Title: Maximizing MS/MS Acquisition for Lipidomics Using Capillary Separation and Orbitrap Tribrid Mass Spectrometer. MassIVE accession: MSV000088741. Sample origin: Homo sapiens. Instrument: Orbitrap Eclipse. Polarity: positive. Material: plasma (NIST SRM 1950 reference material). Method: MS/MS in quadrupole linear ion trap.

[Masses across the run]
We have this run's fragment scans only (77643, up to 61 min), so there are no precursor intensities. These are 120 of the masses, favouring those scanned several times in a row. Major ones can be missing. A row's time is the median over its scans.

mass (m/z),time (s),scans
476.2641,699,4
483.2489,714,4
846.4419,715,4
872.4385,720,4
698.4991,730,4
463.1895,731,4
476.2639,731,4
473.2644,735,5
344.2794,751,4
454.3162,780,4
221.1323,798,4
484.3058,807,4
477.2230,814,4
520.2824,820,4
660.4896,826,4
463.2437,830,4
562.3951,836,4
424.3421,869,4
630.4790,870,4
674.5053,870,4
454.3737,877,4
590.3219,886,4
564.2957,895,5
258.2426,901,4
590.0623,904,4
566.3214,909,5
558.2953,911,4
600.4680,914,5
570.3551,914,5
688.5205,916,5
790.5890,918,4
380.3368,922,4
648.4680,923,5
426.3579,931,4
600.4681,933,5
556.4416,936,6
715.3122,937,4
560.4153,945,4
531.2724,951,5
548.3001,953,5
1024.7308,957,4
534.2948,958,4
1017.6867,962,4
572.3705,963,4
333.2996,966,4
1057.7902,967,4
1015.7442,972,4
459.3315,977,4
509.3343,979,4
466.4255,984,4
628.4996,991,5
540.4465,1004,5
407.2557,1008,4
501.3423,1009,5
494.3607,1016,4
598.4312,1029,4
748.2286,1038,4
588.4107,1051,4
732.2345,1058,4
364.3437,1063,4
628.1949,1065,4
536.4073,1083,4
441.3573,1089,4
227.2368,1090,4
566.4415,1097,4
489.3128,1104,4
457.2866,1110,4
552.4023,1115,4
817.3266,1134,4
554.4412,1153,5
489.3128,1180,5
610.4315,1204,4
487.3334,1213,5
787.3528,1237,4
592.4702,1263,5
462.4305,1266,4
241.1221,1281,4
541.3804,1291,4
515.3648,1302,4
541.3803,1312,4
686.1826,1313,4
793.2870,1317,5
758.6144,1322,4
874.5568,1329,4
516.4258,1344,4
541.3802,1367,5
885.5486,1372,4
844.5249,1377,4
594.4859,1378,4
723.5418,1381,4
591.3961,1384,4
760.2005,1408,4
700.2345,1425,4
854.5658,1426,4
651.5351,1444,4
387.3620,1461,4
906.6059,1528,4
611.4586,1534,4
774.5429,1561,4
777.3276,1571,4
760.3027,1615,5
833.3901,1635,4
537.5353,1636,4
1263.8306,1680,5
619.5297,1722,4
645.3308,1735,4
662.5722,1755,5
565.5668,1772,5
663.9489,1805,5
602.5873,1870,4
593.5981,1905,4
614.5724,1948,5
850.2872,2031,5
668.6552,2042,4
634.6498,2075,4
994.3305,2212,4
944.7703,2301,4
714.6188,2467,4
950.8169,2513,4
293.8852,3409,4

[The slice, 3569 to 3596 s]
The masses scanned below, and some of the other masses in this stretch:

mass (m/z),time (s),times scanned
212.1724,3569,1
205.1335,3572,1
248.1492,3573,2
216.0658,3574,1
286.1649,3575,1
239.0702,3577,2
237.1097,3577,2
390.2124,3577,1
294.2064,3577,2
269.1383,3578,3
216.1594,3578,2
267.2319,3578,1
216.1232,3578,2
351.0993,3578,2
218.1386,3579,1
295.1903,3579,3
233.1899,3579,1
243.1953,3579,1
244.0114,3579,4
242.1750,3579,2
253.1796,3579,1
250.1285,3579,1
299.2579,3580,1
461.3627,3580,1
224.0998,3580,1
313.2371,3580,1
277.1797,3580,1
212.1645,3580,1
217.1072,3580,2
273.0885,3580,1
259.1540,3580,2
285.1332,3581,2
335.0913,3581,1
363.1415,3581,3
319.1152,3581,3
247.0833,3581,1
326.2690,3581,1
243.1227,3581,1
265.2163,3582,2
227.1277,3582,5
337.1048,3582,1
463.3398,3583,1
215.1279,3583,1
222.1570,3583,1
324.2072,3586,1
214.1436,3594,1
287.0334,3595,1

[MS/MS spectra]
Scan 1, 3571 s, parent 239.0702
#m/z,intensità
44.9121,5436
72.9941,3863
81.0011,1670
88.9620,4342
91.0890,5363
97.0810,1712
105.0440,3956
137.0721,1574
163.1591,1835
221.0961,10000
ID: Not annotated.

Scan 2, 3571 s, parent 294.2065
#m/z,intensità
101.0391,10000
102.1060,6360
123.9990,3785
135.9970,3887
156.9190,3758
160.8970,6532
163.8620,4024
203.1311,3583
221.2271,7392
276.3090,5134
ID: Best ion formula, uncertain: C17H28NO3+. Much of the strong signal is not assigned to this ion.

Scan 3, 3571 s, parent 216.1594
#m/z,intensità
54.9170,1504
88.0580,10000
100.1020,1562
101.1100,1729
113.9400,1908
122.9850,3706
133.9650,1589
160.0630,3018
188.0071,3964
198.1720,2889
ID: Best ion formula, uncertain: C11H22NO3+. Much of the strong signal is not assigned to this ion.

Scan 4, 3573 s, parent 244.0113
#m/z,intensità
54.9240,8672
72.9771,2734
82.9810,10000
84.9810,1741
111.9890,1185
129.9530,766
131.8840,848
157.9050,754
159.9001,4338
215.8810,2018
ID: Reads as inorganic or metal-containing ion. Confidence 0.65.

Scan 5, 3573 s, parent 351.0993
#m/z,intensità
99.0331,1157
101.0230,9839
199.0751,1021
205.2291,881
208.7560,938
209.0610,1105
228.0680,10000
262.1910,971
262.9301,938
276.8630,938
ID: Not annotated.

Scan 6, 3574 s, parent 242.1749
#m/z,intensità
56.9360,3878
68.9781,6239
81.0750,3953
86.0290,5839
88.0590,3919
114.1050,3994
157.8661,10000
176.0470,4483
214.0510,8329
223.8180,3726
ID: Best ion formula, uncertain: C13H24NO3+. Much of the strong signal is not assigned to this ion.

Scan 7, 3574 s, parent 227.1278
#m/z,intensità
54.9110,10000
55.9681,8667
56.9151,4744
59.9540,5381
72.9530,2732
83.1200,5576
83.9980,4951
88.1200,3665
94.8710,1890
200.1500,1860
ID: Composition C12H19O4+; not identified further. A better scan would help confirm this. Much of the strong signal is not assigned to this ion.

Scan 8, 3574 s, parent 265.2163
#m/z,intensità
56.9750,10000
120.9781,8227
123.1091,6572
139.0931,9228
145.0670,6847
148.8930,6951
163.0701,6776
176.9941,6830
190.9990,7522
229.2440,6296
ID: Best ion formula, uncertain: C17H29O2+. Much of the strong signal is not assigned to this ion.

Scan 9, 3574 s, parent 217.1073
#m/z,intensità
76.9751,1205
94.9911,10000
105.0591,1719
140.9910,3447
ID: Best ion formula, uncertain: C10H17O5+. Another ion of the same compound would help confirm this. Much of the strong signal is not assigned to this ion.

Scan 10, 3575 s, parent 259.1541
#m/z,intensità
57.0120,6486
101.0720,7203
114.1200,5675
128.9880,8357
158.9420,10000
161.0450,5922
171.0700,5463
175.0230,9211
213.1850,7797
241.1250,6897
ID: Unknown.

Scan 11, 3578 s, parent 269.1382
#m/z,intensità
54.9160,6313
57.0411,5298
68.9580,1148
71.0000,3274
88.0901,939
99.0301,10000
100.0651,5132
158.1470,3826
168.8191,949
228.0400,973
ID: Best ion formula, uncertain: C14H21O5+. Another ion of the same compound would help confirm this. Much of the strong signal is not assigned to this ion.

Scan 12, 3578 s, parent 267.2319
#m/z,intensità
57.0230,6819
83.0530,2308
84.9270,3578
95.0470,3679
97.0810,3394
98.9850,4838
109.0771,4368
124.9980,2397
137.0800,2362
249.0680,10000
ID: Best ion formula, uncertain: C17H31O2+. Much of the strong signal is not assigned to this ion.

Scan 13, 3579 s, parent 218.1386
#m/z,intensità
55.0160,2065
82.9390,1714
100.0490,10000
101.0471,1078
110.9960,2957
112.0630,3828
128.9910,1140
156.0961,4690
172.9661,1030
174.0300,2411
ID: Best ion formula, uncertain: C10H20NO4+. Much of the strong signal is not assigned to this ion.

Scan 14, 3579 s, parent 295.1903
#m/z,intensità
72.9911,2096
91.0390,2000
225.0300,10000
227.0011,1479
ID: Reads as siloxane background ion. A better scan would help confirm this. Confidence 0.93.

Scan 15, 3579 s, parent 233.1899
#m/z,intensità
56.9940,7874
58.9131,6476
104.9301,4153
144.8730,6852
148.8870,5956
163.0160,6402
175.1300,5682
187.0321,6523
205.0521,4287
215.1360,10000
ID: Best ion formula, uncertain: C16H25O+. Much of the strong signal is not assigned to this ion.

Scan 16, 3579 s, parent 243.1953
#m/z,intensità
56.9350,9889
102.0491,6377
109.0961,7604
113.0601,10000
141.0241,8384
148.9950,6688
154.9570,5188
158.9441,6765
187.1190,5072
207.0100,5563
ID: Best ion formula, uncertain: C14H27O3+. Much of the strong signal is not assigned to this ion.

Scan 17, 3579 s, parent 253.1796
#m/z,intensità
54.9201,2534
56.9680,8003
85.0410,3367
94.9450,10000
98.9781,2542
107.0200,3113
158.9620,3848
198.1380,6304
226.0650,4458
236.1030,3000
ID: Best ion formula, uncertain: C15H25O3+. Another ion of the same compound would help confirm this. Much of the strong signal is not assigned to this ion.

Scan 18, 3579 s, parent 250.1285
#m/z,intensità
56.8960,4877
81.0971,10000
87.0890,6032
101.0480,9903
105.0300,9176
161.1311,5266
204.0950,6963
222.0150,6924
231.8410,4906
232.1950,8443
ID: Best ion formula, uncertain: C10H20NO6+. Another ion of the same compound would help confirm this. Much of the strong signal is not assigned to this ion.

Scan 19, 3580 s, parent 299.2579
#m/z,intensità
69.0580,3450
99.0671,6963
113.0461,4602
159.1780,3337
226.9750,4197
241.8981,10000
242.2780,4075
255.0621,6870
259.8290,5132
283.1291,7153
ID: Unknown.

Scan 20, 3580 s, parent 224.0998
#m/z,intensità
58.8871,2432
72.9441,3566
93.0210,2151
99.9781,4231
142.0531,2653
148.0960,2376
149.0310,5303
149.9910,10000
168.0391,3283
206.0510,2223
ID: No confident match or formula.

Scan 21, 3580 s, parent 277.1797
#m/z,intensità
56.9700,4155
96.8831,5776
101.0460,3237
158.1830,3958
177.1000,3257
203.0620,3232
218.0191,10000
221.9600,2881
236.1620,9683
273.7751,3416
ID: Best ion formula, uncertain: C17H25O3+. A better scan would help confirm this. Much of the strong signal is not assigned to this ion.

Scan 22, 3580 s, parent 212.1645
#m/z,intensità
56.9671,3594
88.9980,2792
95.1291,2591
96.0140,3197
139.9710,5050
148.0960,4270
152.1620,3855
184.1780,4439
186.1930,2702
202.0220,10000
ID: Best ion formula, uncertain: C12H22NO2+.

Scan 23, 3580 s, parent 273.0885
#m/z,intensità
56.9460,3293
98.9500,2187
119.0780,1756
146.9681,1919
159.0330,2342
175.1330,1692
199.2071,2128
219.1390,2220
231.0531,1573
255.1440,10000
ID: Not annotated.

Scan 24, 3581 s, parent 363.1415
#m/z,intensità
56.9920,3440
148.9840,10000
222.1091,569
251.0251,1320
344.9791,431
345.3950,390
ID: Best ion formula, uncertain: C17H24NaO7+. Confidence 0.54.

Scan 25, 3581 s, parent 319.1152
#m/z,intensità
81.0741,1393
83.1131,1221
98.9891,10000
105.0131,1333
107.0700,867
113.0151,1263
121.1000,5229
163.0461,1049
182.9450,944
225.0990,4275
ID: Best ion formula, uncertain: C15H20NaO6+. Much of the strong signal is not assigned to this ion.

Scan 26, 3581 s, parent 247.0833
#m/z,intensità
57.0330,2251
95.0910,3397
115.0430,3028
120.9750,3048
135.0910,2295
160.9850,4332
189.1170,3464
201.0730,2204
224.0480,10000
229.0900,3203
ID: No annotation.

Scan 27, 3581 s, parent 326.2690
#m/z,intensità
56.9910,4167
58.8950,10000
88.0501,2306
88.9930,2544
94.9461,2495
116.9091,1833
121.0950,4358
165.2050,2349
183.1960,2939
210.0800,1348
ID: Best ion formula, uncertain: C19H36NO3+. Much of the strong signal is not assigned to this ion.

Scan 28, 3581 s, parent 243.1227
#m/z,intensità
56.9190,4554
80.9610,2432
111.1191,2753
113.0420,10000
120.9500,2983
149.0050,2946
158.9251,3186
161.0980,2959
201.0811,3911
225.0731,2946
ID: Best ion formula, uncertain: C12H19O5+. Another ion of the same compound would help confirm this. Much of the strong signal is not assigned to this ion.

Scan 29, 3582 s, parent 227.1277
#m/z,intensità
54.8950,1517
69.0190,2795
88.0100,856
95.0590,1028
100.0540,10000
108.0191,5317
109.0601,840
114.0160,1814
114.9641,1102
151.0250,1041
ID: Composition C12H19O4+; not identified further. A better scan would help confirm this. Much of the strong signal is not assigned to this ion.

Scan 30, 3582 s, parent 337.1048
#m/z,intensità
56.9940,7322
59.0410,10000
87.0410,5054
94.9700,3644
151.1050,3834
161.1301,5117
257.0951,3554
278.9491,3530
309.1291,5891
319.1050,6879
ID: No confident match or formula.

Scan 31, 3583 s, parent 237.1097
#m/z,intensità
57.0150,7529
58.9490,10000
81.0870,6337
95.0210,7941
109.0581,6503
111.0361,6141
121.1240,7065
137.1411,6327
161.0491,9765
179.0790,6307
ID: Unknown.

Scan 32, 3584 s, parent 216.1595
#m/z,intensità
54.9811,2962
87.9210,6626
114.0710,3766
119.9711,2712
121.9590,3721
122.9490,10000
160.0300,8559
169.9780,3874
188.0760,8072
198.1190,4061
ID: Best ion formula, uncertain: C11H22NO3+. Much of the strong signal is not assigned to this ion.

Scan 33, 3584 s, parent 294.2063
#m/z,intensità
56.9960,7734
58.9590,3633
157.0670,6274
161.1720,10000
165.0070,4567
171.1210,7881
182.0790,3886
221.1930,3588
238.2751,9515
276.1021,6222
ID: Best ion formula, uncertain: C17H28NO3+. Much of the strong signal is not assigned to this ion.

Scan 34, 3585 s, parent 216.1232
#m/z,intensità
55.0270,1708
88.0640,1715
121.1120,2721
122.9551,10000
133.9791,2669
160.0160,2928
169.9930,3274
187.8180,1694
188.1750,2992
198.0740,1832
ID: Best ion formula, uncertain: C10H18NO4+. Much of the strong signal is not assigned to this ion.

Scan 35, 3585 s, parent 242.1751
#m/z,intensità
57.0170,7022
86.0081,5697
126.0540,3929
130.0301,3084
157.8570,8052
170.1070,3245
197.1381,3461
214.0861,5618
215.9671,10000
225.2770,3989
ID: Best ion formula, uncertain: C13H24NO3+. Much of the strong signal is not assigned to this ion.

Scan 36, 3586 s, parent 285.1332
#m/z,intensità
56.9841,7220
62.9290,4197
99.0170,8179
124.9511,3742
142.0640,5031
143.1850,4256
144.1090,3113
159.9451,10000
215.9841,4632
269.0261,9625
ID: Best ion formula, uncertain: C14H21O6+. Another ion of the same compound would help confirm this. Much of the strong signal is not assigned to this ion.

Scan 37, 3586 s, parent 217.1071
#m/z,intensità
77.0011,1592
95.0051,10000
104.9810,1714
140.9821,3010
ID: Best ion formula, uncertain: C10H17O5+. Another ion of the same compound would help confirm this. Much of the strong signal is not assigned to this ion.

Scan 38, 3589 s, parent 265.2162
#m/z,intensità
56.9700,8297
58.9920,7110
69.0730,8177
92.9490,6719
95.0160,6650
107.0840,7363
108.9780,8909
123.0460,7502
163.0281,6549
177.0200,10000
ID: Best ion formula, uncertain: C17H29O2+. Much of the strong signal is not assigned to this ion.

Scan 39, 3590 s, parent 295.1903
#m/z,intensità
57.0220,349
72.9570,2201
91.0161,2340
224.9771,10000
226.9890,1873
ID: Reads as siloxane background ion. A better scan would help confirm this. Confidence 0.93.

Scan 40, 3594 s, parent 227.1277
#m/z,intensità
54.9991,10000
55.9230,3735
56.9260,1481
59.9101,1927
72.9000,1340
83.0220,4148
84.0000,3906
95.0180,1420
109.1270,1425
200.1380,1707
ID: Composition C12H19O4+; not identified further. A better scan would help confirm this. Much of the strong signal is not assigned to this ion.

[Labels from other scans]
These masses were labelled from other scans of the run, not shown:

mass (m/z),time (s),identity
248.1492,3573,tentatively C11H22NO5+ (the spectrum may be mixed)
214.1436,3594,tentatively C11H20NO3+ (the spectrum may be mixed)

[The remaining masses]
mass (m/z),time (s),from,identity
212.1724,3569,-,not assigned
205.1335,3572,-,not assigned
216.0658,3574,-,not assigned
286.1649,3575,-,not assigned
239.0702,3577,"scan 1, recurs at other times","not assigned (perhaps background, or a peak's tail)"
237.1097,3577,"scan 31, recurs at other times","not assigned (perhaps background, or a peak's tail)"
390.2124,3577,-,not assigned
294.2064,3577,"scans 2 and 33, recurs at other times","tentatively C17H28NO3+ (the spectrum may be mixed) (perhaps background, or a peak's tail)"
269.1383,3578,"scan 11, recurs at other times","tentatively C14H21O5+ (the spectrum may be mixed) (perhaps background, or a peak's tail)"
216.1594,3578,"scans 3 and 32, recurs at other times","tentatively C11H22NO3+ (the spectrum may be mixed) (perhaps background, or a peak's tail)"
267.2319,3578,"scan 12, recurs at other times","tentatively C17H31O2+ (the spectrum may be mixed) (perhaps background, or a peak's tail)"
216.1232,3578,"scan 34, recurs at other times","tentatively C10H18NO4+ (the spectrum may be mixed) (perhaps background, or a peak's tail)"
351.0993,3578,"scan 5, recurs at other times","not assigned (perhaps background, or a peak's tail)"
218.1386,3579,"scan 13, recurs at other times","tentatively C10H20NO4+ (the spectrum may be mixed) (perhaps background, or a peak's tail)"
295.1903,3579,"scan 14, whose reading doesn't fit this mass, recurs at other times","not assigned (perhaps background, or a peak's tail)"
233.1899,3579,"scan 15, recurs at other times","tentatively C16H25O+ (the spectrum may be mixed) (perhaps background, or a peak's tail)"
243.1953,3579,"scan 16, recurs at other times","tentatively C14H27O3+ (the spectrum may be mixed) (perhaps background, or a peak's tail)"
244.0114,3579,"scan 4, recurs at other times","probably an inorganic or metal-containing ion (perhaps background, or a peak's tail)"
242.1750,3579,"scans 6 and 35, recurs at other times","tentatively C13H24NO3+ (the spectrum may be mixed) (perhaps background, or a peak's tail)"
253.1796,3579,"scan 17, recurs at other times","tentatively C15H25O3+ (the spectrum may be mixed) (perhaps background, or a peak's tail)"
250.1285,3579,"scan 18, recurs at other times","tentatively C10H20NO6+ (the spectrum may be mixed) (perhaps background, or a peak's tail)"
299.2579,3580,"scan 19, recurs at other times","not assigned (perhaps background, or a peak's tail)"
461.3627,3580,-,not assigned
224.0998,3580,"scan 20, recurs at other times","not assigned (perhaps background, or a peak's tail)"
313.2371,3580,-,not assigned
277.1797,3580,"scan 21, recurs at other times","tentatively C17H25O3+ (the spectrum may be mixed) (perhaps background, or a peak's tail)"
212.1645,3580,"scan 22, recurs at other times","tentatively C12H22NO2+ (perhaps background, or a peak's tail)"
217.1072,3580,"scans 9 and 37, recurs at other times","tentatively C10H17O5+ (the spectrum may be mixed) (perhaps background, or a peak's tail)"
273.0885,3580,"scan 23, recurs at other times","not assigned (perhaps background, or a peak's tail)"
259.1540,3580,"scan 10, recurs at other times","not assigned (perhaps background, or a peak's tail)"
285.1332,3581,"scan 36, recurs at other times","tentatively C14H21O6+ (the spectrum may be mixed) (perhaps background, or a peak's tail)"
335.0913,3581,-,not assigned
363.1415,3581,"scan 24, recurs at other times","tentatively C17H24NaO7+ (perhaps background, or a peak's tail)"
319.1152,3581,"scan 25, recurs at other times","tentatively C15H20NaO6+ (the spectrum may be mixed) (perhaps background, or a peak's tail)"
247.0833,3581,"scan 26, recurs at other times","not assigned (perhaps background, or a peak's tail)"
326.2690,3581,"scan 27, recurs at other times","tentatively C19H36NO3+ (the spectrum may be mixed) (perhaps background, or a peak's tail)"
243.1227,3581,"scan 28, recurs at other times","tentatively C12H19O5+ (the spectrum may be mixed) (perhaps background, or a peak's tail)"
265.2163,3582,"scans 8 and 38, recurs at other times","tentatively C17H29O2+ (the spectrum may be mixed) (perhaps background, or a peak's tail)"
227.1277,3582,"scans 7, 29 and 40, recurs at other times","probably C12H19O4+ (the spectrum may be mixed) (perhaps background, or a peak's tail)"
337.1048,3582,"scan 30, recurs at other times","not assigned (perhaps background, or a peak's tail)"
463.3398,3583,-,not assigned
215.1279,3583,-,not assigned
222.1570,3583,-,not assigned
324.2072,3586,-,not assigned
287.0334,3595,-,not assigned